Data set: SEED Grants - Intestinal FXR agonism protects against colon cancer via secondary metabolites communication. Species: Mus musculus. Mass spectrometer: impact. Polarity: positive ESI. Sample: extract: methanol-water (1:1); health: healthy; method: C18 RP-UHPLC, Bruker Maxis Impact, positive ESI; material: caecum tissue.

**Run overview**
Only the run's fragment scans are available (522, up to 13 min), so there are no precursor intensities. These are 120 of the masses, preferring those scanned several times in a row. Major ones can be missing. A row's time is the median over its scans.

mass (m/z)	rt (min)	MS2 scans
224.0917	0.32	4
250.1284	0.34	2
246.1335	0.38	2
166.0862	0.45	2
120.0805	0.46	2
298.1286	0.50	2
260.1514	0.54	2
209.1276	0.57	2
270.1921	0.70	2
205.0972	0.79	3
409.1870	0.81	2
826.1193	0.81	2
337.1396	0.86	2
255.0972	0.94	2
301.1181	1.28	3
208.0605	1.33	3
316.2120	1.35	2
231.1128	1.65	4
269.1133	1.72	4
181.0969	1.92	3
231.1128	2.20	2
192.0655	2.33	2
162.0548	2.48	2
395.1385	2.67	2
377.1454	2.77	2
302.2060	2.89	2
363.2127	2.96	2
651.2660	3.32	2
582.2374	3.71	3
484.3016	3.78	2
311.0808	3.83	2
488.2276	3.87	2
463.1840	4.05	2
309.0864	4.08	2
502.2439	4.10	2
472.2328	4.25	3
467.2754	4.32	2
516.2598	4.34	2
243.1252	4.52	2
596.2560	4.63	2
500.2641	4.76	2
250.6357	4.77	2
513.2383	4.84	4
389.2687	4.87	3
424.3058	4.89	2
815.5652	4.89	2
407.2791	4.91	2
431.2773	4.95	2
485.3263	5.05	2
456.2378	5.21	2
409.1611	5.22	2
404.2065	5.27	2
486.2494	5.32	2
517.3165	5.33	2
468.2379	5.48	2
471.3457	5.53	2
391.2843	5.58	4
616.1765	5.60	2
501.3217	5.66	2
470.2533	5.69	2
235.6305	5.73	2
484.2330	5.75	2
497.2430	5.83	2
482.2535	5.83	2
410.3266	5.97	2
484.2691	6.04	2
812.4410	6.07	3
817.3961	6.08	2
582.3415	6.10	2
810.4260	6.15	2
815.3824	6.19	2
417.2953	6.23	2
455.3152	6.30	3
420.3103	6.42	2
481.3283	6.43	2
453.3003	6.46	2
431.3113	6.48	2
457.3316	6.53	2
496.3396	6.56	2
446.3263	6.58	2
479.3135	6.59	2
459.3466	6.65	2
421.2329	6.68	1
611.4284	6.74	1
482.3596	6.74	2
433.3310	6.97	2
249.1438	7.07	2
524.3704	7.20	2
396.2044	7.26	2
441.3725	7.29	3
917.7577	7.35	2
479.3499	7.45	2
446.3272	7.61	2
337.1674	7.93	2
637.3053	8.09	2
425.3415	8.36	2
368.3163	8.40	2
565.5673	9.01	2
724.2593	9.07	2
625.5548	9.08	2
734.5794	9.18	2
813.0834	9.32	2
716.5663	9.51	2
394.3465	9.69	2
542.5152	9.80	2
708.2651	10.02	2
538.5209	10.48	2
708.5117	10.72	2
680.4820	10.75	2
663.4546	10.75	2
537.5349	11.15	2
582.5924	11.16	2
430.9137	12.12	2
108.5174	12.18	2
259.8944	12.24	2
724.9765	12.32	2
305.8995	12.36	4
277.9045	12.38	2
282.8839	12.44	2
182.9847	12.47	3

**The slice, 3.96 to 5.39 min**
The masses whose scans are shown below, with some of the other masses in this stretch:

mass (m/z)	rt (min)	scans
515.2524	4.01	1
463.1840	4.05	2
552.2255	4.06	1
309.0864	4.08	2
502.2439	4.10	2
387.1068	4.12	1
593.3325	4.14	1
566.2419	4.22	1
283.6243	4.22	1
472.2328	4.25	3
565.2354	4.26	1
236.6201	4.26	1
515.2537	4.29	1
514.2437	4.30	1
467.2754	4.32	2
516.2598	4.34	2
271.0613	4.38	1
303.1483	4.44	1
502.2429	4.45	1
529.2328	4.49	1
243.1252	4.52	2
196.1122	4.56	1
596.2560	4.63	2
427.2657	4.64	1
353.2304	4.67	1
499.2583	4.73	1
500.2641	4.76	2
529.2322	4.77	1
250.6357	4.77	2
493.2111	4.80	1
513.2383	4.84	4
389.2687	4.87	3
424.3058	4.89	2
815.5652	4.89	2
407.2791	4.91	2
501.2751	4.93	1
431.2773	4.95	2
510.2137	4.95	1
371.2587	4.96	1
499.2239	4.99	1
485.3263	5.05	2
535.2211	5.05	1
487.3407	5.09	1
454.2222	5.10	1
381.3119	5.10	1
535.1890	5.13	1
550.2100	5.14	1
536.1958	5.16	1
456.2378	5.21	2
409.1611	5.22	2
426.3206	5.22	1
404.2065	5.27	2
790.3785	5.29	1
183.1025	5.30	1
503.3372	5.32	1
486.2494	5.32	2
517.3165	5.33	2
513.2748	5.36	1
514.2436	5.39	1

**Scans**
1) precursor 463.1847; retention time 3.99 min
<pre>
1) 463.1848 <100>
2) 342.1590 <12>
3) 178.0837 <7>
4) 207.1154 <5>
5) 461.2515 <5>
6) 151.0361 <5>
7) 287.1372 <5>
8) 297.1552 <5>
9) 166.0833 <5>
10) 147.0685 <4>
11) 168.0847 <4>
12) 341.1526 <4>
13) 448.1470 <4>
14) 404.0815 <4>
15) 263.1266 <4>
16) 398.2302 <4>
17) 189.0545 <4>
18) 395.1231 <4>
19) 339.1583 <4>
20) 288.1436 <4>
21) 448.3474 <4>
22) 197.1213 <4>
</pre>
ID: Tentatively Diferuloyl putrescine, COc1cc(C=CC(=O)NCCCCNC(=O)C=Cc2ccc(O)c(OC)c2)ccc1O or a related isomer (C24H28N2O6, [M+Na]+). Another ion of the same compound would help confirm this.
Peak assignments:
463.1848 precursor
342.1590 C22H23NaO2+•
339.1583 C21H23O4+
288.1436 C13H22NO6+
263.1266 C15H19O4+
207.1154 C16H15+
189.0545 C11H9O3+
178.0837 C8H13NNaO2+
166.0833 C7H13NNaO2+
151.0361 C6H8NaO3+

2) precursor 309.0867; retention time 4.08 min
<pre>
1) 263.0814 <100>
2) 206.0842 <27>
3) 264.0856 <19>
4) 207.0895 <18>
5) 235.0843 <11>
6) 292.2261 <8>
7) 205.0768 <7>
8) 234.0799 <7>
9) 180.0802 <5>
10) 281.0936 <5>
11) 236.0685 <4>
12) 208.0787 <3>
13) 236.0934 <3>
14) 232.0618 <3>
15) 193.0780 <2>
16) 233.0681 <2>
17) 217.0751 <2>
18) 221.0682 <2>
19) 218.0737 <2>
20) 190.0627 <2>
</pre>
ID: Likely Flazin, O=C(O)c1cc2c([nH]c3ccccc32)c(-c2ccc(CO)o2)n1 (C17H12N2O4, [M+H]+). Class: Harmala alkaloids.
Chance of each structure for C17H12N2O4 [M+H]+:
Flazin, O=C(O)c1cc2c([nH]c3ccccc32)c(-c2ccc(CO)o2)n1: 80%
none of these: 20%
Peak assignments:
263.0814 C16H11N2O2+ (CH2O2 lost)
206.0842 C14H10N2+•
180.0802 C13H10N+

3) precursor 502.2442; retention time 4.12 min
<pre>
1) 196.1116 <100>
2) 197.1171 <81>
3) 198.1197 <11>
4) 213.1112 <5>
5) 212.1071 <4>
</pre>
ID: No confident match or formula.

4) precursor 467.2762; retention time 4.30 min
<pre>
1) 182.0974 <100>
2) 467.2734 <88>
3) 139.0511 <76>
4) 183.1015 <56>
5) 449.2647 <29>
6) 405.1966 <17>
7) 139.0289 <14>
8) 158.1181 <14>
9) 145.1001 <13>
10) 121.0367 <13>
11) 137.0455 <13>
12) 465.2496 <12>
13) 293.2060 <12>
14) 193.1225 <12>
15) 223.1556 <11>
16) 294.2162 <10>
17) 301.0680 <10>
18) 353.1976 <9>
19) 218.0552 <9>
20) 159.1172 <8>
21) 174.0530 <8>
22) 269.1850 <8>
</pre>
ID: Precursor loses H2O to 449.2647. Small ions: 137.0455 C5H5N4O+.

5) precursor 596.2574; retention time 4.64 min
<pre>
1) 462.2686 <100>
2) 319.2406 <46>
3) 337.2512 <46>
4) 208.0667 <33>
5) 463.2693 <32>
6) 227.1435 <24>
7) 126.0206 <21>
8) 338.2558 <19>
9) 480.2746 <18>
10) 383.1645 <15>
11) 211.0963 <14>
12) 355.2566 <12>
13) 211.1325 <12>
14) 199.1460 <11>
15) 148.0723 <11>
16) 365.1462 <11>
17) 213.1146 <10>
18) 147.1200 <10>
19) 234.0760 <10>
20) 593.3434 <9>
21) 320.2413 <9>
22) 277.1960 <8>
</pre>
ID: Likely formula C26H45NO10S2 ([M+H]+, ion C26H46NO10S2+). A better scan would help confirm this.
Chance of each structure for C26H45NO10S2 [M+H]+:
3-Sulfocholyltaurine, CC(CCC(=O)NCCS(=O)(=O)O)C1CCC2C3C(O)CC4CC(OS(=O)(=O)O)CCC4(C)C3CC(O)C12C: 29%
CC(CCC(=O)NCCS(=O)(=O)O)C1CCC2C3C(OS(=O)(=O)O)CC4CC(O)CCC4(C)C3CC(O)C12C: 10%
CC(CCC(=O)NCCS(=O)(=O)O)C1CCC2C3C(OS(=O)(=O)O)C(O)C4CC(O)CCC4(C)C3CCC12C: 5%
none of these: 56%
Peak assignments:
337.2512 C24H33O+
319.2406 C24H31+
234.0760 C12H12NO4+
227.1435 C16H19O+
213.1146 C14H15NO+•
211.1325 C12H19O3+
211.0963 C11H15O4+
147.1200 C8H19S+

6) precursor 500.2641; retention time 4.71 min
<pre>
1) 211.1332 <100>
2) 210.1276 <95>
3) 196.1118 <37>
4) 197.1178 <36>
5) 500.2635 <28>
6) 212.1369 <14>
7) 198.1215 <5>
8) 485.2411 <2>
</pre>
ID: Tentative composition C31H35N2O4+. What was isolated is the M+1 isotope of that ion.

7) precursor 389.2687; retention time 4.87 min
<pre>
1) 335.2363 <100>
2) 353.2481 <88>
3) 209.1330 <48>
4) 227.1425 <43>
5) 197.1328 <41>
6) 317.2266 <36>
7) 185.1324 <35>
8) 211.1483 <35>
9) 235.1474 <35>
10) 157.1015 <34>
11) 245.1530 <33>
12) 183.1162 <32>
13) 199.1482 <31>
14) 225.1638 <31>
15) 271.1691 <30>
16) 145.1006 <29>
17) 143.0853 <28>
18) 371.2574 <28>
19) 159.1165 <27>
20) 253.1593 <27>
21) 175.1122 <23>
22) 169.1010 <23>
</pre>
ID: Likely 7-Ketodeoxycholic acid, CC(CCC(=O)O)C1CCC2C3C(=O)CC4CC(O)CCC4(C)C3CC(O)C12C (C24H38O5, [M+H-H2O]+). Class: Steroids and steroid derivatives.
Chance of each structure:
7-Ketodeoxycholic acid, CC(CCC(=O)O)C1CCC2C3C(=O)CC4CC(O)CCC4(C)C3CC(O)C12C as [M+H-H2O]+: 73%
9(11),(5beta)-Cholenic acid-3alpha-ol-12-one, CC(CCC(=O)O)C1CCC2C3CCC4CC(O)CCC4(C)C3=CC(=O)C12C as [M+H]+: 4%
none of these: 23%
Peak assignments:
371.2574 C24H35O3+ (H2O lost)
335.2363 C24H31O+ (3 H2O lost)
317.2266 C24H29+
271.1691 C18H23O2+
245.1530 C16H21O2+
227.1425 C16H19O+
225.1638 C17H21+
211.1483 C16H19+
199.1482 C15H19+
197.1328 C15H17+
185.1324 C14H17+
183.1162 C14H15+
175.1122 C12H15O+
169.1010 C13H13+
159.1165 C12H15+
157.1015 C12H13+
145.1006 C11H13+
143.0853 C11H11+

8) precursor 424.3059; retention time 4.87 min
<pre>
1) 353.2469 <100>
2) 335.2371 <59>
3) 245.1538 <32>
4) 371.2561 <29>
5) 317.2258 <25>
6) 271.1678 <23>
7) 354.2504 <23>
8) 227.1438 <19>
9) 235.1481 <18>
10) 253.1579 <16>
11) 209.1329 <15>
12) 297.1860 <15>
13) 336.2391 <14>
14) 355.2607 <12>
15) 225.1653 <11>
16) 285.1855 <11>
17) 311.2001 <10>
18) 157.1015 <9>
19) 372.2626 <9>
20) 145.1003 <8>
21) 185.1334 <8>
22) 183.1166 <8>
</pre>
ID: Elutes with scan 7, and together they fit one molecule, C24H38O5, as [M+H-H2O]+ there and [M+NH4]+ here. Tentatively 7-Ketodeoxycholic acid, CC(CCC(=O)O)C1CCC2C3C(=O)CC4CC(O)CCC4(C)C3CC(O)C12C (C24H38O5, [M+NH4]+).

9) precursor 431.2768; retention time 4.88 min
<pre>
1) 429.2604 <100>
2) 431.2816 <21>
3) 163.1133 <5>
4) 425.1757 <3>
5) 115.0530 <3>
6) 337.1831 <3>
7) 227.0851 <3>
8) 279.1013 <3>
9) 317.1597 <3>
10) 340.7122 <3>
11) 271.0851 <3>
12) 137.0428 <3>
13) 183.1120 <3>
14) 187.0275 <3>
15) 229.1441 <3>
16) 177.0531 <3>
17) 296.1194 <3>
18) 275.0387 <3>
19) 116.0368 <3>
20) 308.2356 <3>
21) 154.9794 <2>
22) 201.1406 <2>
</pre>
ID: The ion is C24H40NaO5+. A better scan would help confirm this.

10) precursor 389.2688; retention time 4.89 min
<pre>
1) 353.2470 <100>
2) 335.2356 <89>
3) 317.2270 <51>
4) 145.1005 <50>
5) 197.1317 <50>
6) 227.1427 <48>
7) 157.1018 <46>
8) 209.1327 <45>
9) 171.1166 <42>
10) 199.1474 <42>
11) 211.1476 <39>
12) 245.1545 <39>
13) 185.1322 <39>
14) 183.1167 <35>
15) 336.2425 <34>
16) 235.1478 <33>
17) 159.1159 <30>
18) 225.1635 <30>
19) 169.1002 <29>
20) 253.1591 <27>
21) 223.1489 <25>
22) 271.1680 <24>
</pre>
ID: Likely 7-Ketodeoxycholic acid, CC(CCC(=O)O)C1CCC2C3C(=O)CC4CC(O)CCC4(C)C3CC(O)C12C (C24H38O5, [M+H-H2O]+). Class: Steroids and steroid derivatives.
Chance of each structure:
7-Ketodeoxycholic acid, CC(CCC(=O)O)C1CCC2C3C(=O)CC4CC(O)CCC4(C)C3CC(O)C12C as [M+H-H2O]+: 72%
9(11),(5beta)-Cholenic acid-3alpha-ol-12-one, CC(CCC(=O)O)C1CCC2C3CCC4CC(O)CCC4(C)C3=CC(=O)C12C as [M+H]+: 4%
none of these: 24%
Peak assignments:
353.2470 C24H33O2+ (2 H2O lost)
335.2356 C24H31O+ (3 H2O lost)
271.1680 C18H23O2+
227.1427 C16H19O+
225.1635 C17H21+
211.1476 C16H19+
209.1327 C16H17+
199.1474 C15H19+
197.1317 C15H17+
185.1322 C14H17+
183.1167 C14H15+
171.1166 C13H15+
169.1002 C13H13+
159.1159 C12H15+
145.1005 C11H13+

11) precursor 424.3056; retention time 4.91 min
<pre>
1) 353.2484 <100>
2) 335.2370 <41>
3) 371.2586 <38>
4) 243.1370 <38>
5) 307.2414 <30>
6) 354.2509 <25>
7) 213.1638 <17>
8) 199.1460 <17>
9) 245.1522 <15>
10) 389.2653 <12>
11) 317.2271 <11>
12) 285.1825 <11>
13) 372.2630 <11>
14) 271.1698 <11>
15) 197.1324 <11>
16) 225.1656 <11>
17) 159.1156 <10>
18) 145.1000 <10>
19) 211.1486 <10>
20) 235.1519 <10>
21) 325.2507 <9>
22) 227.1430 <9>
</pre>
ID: Elutes with scan 7, and together they fit one molecule, C24H38O5, as [M+H-H2O]+ there and [M+NH4]+ here. That would make the ion C24H42NO5+.

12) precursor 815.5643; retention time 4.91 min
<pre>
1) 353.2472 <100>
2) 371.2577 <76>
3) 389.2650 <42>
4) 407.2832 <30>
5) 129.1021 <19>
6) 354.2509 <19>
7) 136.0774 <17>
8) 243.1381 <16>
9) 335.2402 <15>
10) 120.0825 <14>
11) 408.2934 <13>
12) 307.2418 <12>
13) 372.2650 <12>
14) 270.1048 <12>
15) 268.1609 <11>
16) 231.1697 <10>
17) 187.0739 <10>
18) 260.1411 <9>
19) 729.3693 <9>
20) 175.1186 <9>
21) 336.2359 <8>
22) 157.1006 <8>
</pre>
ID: Small ions: 157.1006 C12H13+, 129.1021 C6H13N2O+.

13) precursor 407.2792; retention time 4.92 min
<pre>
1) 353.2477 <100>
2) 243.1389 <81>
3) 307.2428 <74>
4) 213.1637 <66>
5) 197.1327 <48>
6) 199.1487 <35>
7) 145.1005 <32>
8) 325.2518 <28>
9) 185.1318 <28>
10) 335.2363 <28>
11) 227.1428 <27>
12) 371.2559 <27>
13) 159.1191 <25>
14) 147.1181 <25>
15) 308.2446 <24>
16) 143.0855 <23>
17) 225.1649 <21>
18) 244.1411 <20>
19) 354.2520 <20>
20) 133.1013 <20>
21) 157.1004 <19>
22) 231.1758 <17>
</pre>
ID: Likely 3-alpha-7-beta-12-keto, CC(CCC(=O)O)C1CCC2C3C(O)CC4CC(O)CCC4(C)C3CC(=O)C12C (C24H38O5, [M+H]+).

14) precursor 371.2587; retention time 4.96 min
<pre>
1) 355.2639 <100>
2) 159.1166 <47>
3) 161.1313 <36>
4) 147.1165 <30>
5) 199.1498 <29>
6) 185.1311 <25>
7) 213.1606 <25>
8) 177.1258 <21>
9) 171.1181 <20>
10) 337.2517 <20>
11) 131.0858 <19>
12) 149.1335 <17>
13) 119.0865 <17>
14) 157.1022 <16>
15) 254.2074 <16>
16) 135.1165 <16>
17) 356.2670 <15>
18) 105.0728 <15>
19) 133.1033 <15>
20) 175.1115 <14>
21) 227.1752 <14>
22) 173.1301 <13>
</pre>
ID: Comes out with scan 13, and the two masses fit one molecule, C24H38O5, as [M+H]+ there and [M+H-2H2O]+ here. That would make the ion C24H35O3+.

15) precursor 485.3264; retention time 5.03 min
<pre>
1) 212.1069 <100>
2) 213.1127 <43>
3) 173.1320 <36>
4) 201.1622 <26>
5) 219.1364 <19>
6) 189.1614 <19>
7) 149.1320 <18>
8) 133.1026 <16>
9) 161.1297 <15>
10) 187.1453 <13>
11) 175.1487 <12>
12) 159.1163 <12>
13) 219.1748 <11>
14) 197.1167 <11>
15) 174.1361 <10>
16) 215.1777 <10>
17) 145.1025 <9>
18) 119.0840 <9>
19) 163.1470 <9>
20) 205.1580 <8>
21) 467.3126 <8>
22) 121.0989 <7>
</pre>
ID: The ion is C30H45O5+. A better scan would help confirm this.

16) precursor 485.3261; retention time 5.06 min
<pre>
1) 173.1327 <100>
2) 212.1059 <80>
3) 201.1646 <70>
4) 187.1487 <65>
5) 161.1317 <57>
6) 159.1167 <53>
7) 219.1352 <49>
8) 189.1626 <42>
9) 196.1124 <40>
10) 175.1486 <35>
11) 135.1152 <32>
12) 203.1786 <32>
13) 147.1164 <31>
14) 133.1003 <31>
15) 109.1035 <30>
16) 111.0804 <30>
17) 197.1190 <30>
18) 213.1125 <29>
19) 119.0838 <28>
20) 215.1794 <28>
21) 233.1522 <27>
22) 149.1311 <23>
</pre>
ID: Likely formula C30H44O5 ([M+H]+, ion C30H45O5+).

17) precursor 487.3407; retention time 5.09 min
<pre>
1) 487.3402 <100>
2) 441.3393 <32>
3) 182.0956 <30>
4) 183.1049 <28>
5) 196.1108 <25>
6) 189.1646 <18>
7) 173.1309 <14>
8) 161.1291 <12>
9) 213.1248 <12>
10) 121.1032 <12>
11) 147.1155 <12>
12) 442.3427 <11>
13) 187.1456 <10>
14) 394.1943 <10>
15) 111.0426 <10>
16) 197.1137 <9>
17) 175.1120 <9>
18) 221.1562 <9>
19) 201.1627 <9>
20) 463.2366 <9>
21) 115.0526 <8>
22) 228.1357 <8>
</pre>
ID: Tentative composition C30H47O5+.

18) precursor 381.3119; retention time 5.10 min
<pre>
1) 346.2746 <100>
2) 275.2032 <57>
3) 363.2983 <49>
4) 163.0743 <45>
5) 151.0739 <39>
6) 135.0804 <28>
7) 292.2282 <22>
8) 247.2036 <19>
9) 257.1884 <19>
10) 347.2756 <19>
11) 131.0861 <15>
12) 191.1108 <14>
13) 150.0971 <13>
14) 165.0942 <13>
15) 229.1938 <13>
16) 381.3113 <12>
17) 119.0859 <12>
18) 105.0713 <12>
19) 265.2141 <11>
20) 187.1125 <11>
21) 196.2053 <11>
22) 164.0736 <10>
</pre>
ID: The ion is C22H41N2O3+. A better scan would help confirm this.

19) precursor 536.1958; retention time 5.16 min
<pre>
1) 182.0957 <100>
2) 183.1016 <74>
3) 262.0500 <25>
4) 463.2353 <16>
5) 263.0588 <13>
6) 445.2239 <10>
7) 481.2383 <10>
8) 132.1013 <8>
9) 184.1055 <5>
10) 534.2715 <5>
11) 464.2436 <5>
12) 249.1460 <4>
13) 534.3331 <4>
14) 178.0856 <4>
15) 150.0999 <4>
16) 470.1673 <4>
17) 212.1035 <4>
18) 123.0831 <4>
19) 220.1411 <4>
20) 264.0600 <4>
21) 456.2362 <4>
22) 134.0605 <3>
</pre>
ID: Small ions: 132.1013 C6H14NO2+.

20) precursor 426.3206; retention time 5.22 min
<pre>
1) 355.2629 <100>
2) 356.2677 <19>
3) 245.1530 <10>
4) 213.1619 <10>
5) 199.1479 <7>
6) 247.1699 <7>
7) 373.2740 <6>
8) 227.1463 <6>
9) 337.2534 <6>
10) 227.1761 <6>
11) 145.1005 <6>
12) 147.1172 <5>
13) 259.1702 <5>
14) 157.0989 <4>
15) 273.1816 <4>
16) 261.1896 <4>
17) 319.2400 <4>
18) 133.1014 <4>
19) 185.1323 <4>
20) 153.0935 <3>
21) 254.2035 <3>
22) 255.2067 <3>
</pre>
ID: Tentatively cholic acid, CC(CCC(=O)O)C1CCC2C3C(O)CC4CC(O)CCC4(C)C3CC(O)C12C or a related isomer (C24H40O5, [M+NH4]+). Class: Steroids and steroid derivatives. A better scan would help confirm this.
Chance of each structure for C24H40O5 [M+NH4]+:
Muricholic acid, CC(CCC(=O)O)C1CCC2C3C(O)C(O)C4CC(O)CCC4(C)C3CCC12C: 9%
cholic acid, CC(CCC(=O)O)C1CCC2C3C(O)CC4CC(O)CCC4(C)C3CC(O)C12C: 9%
CC(C(=O)O)C(C)C1CCC2C3C(O)CC4CC(O)CCC4(C)C3CC(O)C12C: 3%
none of these: 79%
Peak assignments:
373.2740 C24H37O3+ (2 H2O + NH3 lost)
355.2629 C24H35O2+
199.1479 C15H19+
147.1172 C11H15+
145.1005 C11H13+

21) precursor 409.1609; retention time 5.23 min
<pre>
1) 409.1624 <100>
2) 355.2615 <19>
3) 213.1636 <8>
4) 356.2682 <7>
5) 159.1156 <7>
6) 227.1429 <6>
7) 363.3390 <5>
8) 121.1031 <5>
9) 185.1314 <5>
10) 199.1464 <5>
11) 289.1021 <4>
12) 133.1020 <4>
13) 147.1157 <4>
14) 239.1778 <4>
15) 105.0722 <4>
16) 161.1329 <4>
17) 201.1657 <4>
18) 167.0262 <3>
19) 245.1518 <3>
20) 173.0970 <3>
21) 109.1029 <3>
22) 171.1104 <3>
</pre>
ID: Tentative composition C22H26NaO6+. A better scan would help confirm this.

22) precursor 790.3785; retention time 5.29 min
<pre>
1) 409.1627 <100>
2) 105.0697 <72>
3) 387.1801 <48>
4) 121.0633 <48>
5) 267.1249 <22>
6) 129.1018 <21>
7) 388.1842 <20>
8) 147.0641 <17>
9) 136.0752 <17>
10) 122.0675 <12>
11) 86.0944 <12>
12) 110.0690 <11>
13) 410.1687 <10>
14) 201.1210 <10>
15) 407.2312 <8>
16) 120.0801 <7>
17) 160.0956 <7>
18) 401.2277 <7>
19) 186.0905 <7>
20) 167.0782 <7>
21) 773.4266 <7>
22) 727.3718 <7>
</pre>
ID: Tentative composition C44H56NO12+. Another ion of the same compound would help confirm this.
Peak assignments:
409.1627 C24H25O6+
387.1801 C22H27O6+
267.1249 C17H17NO2+•
186.0905 C12H12NO+
160.0956 C7H14NO3+
147.0641 C6H11O4+
136.0752 C8H10NO+
120.0801 C8H10N+
105.0697 C8H9+

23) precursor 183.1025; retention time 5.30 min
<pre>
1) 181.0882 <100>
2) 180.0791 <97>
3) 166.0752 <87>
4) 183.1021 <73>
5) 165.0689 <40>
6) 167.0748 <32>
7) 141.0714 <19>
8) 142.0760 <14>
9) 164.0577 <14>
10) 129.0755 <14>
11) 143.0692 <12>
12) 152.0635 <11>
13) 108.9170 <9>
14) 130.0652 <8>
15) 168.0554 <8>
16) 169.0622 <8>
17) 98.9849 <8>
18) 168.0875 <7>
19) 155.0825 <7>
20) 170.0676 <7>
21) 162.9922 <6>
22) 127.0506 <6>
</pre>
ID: Precursor loses NH3 to 166.0752. Small ions: 130.0652 C9H8N+.

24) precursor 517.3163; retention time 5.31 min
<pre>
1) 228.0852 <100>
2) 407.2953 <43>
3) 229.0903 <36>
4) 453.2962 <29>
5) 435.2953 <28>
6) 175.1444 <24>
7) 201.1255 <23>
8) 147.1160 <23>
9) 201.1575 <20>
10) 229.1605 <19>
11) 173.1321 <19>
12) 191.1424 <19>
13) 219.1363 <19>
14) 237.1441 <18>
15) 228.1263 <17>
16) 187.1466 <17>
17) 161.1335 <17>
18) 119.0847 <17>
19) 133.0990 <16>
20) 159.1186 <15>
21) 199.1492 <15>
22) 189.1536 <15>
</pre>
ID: The ion is C30H45O7+. A better scan would help confirm this. Some main peaks are unassigned, so the spectrum may be mixed.

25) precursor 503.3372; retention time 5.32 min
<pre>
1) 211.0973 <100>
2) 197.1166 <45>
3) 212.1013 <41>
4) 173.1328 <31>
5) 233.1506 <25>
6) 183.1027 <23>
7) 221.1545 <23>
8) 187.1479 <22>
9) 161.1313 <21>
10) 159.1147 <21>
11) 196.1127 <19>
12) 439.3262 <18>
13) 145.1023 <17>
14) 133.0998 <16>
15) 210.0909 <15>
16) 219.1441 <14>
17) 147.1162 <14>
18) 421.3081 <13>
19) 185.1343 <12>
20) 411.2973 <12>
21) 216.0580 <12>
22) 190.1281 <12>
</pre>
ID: The ion is C30H47O6+. A better scan would help confirm this.

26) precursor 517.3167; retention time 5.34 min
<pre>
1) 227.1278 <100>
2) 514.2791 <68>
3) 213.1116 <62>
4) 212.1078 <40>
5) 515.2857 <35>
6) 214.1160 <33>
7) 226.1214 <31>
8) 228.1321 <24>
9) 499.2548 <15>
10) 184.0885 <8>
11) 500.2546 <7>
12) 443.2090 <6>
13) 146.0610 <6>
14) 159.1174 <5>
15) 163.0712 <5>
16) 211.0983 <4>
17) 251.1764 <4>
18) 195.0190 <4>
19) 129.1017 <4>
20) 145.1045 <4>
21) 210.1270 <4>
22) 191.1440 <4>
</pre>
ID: Tentative composition C30H45O7+. A better scan would help confirm this. Some main peaks are unassigned, so the spectrum may be mixed.

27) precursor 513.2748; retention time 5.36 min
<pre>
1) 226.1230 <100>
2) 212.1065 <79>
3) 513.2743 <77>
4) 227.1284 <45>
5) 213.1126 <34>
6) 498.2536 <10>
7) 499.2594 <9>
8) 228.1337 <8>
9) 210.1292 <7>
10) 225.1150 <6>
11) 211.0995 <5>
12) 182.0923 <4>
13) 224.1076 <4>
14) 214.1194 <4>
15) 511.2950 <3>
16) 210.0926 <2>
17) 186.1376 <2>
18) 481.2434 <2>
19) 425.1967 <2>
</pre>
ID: Tentative composition C32H37N2O4+. A better scan would help confirm this.
Peak assignments:
513.2743 precursor
499.2594 C31H35N2O4+ (CH2 lost)
226.1230 C15H16NO+
212.1065 C14H14NO+

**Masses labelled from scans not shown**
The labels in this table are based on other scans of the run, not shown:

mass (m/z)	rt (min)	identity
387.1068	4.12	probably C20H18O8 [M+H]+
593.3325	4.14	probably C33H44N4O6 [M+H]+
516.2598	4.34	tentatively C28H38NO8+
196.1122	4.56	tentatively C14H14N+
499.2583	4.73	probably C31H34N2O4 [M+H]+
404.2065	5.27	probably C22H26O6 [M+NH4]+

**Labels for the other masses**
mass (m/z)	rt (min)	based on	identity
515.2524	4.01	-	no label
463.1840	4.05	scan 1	tentatively Diferuloyl putrescine or an isomer, C24H28N2O6 [M+Na]+
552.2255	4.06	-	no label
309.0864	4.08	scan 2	likely Flazin, C17H12N2O4 [M+H]+
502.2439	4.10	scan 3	no label
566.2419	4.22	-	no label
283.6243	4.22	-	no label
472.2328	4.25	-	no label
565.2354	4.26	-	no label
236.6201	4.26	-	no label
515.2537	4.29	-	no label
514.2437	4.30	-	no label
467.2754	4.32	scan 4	no label
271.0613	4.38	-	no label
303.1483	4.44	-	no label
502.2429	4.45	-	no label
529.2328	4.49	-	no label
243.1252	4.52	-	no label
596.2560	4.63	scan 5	probably C26H45NO10S2 [M+H]+
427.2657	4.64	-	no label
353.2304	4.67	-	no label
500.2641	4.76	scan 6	perhaps an isotope peak of C31H35N2O4+
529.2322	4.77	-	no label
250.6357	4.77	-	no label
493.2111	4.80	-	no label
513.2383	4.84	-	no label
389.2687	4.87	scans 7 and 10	likely 7-Ketodeoxycholic acid, C24H38O5 [M+H-H2O]+
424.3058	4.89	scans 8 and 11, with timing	tentatively 7-Ketodeoxycholic acid, C24H38O5 [M+NH4]+, though it may just be [M+NH4]+ of the molecule that gives 407.2791 (likely 3-alpha-7-beta-12-keto)
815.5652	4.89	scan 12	no label
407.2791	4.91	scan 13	likely 3-alpha-7-beta-12-keto, C24H38O5 [M+H]+
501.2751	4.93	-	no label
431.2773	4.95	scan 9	probably C24H40NaO5+
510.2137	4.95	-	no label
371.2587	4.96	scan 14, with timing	probably [M+H-2H2O]+ of the molecule that gives 407.2791 (likely 3-alpha-7-beta-12-keto)
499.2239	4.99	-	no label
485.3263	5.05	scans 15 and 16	probably C30H44O5 [M+H]+
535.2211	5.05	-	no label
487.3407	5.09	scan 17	tentatively C30H47O5+
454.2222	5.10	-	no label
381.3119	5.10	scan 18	probably C22H41N2O3+
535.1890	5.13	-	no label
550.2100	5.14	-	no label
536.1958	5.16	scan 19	no label
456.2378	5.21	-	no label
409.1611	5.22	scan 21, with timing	probably [M+Na]+ of the molecule that gives 404.2065 (C22H26O6)
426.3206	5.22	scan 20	tentatively cholic acid or an isomer, C24H40O5 [M+NH4]+
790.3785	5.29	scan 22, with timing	probably [2M+NH4]+ of the molecule that gives 404.2065 (C22H26O6)
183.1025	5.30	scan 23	no label
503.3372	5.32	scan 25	probably C30H47O6+
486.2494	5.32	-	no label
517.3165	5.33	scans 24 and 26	probably C30H45O7+ (the spectrum may be mixed)
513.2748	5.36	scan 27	tentatively C32H37N2O4+
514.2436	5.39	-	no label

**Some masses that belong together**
- At 4.91 min, 2 masses probably come from one molecule, likely 3-alpha-7-beta-12-keto (C24H38O5): 407.2791 [M+H]+ and 371.2587 [M+H-2H2O]+.
- At 5.27 min, 3 masses probably come from one molecule, C22H26O6: 404.2065 [M+NH4]+, 409.1611 [M+Na]+ and 790.3785 [2M+NH4]+.